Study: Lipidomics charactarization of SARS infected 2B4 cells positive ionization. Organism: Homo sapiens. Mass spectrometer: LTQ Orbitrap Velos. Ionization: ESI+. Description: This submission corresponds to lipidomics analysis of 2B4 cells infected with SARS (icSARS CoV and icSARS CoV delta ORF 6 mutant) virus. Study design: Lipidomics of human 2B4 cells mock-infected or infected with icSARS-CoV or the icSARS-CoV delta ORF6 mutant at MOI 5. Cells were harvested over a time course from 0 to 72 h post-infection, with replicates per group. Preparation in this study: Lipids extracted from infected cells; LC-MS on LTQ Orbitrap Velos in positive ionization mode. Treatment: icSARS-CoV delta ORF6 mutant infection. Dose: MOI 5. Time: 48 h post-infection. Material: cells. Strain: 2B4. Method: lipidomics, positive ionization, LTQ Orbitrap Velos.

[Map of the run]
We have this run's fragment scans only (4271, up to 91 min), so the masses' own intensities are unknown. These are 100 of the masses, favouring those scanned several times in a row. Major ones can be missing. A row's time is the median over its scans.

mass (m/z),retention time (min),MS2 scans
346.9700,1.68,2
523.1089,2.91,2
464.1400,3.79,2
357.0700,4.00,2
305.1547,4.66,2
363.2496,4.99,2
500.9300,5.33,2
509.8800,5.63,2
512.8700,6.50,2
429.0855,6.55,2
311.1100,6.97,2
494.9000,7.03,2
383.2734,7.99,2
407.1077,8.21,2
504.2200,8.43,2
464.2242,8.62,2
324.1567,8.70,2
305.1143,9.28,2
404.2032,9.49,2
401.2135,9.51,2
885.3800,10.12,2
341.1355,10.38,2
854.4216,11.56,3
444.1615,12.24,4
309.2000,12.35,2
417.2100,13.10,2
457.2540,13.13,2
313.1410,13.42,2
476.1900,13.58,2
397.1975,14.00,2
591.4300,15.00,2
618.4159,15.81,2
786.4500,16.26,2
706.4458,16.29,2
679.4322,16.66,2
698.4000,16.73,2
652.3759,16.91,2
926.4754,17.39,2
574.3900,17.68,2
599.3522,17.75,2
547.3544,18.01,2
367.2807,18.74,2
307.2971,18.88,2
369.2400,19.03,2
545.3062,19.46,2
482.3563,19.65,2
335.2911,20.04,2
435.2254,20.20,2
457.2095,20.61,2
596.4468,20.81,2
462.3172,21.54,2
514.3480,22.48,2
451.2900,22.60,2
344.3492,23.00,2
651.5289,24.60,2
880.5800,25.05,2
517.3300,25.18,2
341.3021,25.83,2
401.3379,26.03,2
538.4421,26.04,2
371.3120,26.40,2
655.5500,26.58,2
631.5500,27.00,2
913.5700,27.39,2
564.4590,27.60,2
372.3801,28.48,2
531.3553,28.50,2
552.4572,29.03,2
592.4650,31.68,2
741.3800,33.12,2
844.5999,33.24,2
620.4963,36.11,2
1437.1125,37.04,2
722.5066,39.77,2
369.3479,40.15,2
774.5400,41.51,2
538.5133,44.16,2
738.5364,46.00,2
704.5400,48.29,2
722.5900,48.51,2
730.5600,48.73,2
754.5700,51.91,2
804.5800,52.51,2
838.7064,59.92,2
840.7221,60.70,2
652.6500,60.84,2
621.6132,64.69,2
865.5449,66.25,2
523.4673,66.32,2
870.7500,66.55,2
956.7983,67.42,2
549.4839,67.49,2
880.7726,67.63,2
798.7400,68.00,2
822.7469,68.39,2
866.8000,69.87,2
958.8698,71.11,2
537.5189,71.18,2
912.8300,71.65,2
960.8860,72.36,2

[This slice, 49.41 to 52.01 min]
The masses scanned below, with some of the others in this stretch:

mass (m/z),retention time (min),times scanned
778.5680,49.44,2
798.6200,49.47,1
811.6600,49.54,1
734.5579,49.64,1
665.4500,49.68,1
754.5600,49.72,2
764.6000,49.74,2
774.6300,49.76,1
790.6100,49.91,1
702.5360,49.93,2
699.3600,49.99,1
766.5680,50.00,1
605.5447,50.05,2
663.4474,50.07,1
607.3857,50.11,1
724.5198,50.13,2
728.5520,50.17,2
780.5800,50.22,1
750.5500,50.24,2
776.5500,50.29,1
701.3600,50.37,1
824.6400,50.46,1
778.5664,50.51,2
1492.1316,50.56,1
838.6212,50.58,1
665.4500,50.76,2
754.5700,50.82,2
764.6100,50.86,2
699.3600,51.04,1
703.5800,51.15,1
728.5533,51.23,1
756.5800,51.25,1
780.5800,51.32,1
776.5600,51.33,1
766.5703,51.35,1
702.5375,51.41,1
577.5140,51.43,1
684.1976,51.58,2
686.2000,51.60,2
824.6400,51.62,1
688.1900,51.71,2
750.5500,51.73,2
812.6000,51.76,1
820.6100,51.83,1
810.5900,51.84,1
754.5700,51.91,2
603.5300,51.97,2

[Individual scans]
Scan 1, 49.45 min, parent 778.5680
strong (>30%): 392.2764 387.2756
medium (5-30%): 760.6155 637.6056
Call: The ion is C45H81NO7P+. Class: Glycerophospholipids. This scan alone may not settle the call.

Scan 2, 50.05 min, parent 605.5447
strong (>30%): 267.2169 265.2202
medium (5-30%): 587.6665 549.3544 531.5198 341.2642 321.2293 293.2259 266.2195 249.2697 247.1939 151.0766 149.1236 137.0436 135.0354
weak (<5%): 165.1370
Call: The ion is C39H73O4+. This scan alone may not settle the call.

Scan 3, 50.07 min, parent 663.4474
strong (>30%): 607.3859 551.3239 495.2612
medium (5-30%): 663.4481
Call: [M+H]+ of C42H63O4P; best candidate, uncertain: Tris(2,4-di-tert-butylphenyl)phosphate, CC(C)(C)c1ccc(OP(=O)(Oc2ccc(C(C)(C)C)cc2C(C)(C)C)Oc2ccc(C(C)(C)C)cc2C(C)(C)C)c(C(C)(C)C)c1.
Chance of each structure for C42H63O4P [M+H]+:
  Tris(2,4-di-tert-butylphenyl)phosphate, CC(C)(C)c1ccc(OP(=O)(Oc2ccc(C(C)(C)C)cc2C(C)(C)C)Oc2ccc(C(C)(C)C)cc2C(C)(C)C)c(C(C)(C)C)c1: 0.50
  other: 0.50

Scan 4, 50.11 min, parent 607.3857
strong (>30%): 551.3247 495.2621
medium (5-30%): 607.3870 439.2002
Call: Likely formula C38H55O4P ([M+H]+, ion C38H56O4P+).
Chance of each structure for C38H55O4P [M+H]+:
  CC(C)(C)c1ccc(OP(=O)(Oc2ccc(C(C)(C)C)cc2C(C)(C)C)Oc2ccc(C(C)(C)C)cc2C(C)(C)C)cc1 (in silico): 0.17
  (2-tert-butylphenyl) bis(2,4-ditert-butylphenyl) phosphate, CC(C)(C)c1ccc(OP(=O)(Oc2ccccc2C(C)(C)C)Oc2ccc(C(C)(C)C)cc2C(C)(C)C)c(C(C)(C)C)c1: 0.03
  other: 0.80

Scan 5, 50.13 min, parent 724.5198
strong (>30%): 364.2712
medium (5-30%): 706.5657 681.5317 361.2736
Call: Best ion formula, uncertain: C41H75NO7P+.

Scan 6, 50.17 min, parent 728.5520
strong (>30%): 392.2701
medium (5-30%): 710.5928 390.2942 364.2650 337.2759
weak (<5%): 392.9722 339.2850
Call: The ion is C41H79NO7P+. This scan alone may not settle the call.

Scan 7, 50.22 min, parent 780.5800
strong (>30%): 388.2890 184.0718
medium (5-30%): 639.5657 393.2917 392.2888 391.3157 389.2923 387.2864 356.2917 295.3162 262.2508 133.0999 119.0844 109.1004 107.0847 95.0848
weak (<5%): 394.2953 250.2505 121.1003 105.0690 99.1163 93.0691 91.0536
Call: Best ion formula, uncertain: C45H83NO7P+.

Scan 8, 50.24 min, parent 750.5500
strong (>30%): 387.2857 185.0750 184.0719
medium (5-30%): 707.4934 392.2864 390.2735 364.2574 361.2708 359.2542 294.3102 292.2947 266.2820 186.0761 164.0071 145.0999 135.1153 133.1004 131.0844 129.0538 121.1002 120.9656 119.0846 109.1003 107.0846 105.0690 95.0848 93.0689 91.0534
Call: By mass alone: 133.1004 C10H13+, 131.0844 C10H11+, 121.1002 C9H13+, 119.0846 C9H11+, 95.0848 C7H11+.

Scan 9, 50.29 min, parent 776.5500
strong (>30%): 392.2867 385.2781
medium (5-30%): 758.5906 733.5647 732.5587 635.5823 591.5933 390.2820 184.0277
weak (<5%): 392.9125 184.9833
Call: Best ion formula, uncertain: C45H79NO7P+. This scan alone may not settle the call.

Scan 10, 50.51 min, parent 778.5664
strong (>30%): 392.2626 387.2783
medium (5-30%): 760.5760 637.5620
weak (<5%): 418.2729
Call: Best ion formula, uncertain: C45H81NO7P+. This scan alone may not settle the call.

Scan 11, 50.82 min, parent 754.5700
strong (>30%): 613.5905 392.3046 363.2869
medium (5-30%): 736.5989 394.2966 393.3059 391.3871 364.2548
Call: The ion is C43H81NO7P+. This scan alone may not settle the call.

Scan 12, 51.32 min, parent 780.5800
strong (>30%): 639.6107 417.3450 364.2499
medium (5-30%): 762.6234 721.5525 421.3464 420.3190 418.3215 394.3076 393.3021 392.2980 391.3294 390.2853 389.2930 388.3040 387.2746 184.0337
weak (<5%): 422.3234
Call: Best ion formula, uncertain: C45H83NO7P+. This scan alone may not settle the call.

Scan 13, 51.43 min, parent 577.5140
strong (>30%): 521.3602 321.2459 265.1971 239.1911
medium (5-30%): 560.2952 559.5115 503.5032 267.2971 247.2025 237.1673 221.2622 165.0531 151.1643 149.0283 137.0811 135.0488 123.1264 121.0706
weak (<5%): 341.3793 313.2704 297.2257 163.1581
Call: The ion is C37H69O4+. This scan alone may not settle the call.

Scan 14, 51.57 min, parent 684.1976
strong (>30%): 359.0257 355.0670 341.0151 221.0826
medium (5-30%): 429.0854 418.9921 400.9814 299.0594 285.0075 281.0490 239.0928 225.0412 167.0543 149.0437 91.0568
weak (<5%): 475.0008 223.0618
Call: Likely siloxane background ion.

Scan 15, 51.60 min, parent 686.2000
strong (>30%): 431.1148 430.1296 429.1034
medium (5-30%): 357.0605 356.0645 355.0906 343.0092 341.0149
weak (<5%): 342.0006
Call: Formula candidates: C31H37NNaO15+ 0.52. The first would be C31H37NO15 as [M+Na]+.

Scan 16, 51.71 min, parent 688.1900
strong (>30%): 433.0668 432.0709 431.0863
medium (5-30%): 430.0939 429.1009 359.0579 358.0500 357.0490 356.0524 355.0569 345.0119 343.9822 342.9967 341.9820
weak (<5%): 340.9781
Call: Formula candidates: C24H39N3O18P+ 0.09.

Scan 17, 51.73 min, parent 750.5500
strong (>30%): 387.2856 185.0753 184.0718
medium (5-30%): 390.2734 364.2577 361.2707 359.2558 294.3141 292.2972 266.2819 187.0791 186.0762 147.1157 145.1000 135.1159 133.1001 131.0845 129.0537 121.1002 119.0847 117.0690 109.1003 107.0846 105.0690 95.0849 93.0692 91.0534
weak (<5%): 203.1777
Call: By mass alone: 131.0845 C10H11+, 119.0847 C9H11+, 95.0849 C7H11+, 93.0692 C7H9+, 91.0534 C7H7+.

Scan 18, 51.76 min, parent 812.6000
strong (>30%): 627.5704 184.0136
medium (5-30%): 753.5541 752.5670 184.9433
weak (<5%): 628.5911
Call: Tentatively the lipid PC 38:4 (C46H84NO8P, [M+H]+). What was isolated is the M+2 isotope of that ion.

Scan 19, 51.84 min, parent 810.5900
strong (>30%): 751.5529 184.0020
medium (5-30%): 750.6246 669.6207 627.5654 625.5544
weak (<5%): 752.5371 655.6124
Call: Best ion formula, uncertain: C46H85NO8P+. This scan alone may not settle the call.

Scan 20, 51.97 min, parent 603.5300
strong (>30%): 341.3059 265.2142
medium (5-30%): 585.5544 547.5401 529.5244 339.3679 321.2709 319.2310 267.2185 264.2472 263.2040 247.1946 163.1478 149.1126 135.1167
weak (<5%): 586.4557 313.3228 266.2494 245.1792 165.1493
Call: Best ion formula, uncertain: C39H71O4+.

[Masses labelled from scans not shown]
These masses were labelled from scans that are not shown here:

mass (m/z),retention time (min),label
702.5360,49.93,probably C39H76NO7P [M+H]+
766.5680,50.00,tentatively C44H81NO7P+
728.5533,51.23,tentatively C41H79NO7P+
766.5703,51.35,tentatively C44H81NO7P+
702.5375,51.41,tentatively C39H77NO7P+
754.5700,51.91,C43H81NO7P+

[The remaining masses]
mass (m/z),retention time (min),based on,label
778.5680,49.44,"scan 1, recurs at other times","probably C45H81NO7P+ (perhaps background, or a peak's tail)"
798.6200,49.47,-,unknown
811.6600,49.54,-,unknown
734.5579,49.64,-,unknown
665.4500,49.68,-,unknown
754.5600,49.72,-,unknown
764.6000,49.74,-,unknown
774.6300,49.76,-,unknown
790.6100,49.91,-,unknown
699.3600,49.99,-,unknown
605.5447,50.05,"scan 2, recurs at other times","probably C39H73O4+ (perhaps background, or a peak's tail)"
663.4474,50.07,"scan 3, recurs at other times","tentatively Tris(2,4-di-tert-butylphenyl)phosphate, C42H63O4P [M+H]+, usually a lab contaminant (perhaps background, or a peak's tail)"
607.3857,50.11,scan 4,probably C38H55O4P [M+H]+
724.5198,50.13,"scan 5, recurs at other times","tentatively C41H75NO7P+ (perhaps background, or a peak's tail)"
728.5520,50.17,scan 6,probably C41H79NO7P+
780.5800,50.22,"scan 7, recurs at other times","tentatively C45H83NO7P+ (perhaps background, or a peak's tail)"
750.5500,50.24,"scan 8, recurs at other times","unknown (perhaps background, or a peak's tail)"
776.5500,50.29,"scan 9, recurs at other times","tentatively C45H79NO7P+ (perhaps background, or a peak's tail)"
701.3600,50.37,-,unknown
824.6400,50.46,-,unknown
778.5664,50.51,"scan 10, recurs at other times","tentatively C45H81NO7P+ (perhaps background, or a peak's tail)"
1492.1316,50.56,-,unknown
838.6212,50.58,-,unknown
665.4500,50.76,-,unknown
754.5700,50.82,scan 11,probably C43H81NO7P+
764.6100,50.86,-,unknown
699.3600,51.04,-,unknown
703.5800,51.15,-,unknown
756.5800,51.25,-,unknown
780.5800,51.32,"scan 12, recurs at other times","tentatively C45H83NO7P+ (perhaps background, or a peak's tail)"
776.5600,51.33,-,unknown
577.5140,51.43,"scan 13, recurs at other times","probably C37H69O4+ (perhaps background, or a peak's tail)"
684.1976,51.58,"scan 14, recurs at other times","probably a siloxane background ion (perhaps background, or a peak's tail)"
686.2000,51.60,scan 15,unknown
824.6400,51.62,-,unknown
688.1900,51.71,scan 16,unknown
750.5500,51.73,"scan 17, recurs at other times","unknown (perhaps background, or a peak's tail)"
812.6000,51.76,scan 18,perhaps an isotope peak of C46H85NO8P+
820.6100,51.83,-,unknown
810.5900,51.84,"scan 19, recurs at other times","tentatively C46H85NO8P+ (perhaps background, or a peak's tail)"
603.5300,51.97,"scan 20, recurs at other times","tentatively C39H71O4+ (perhaps background, or a peak's tail)"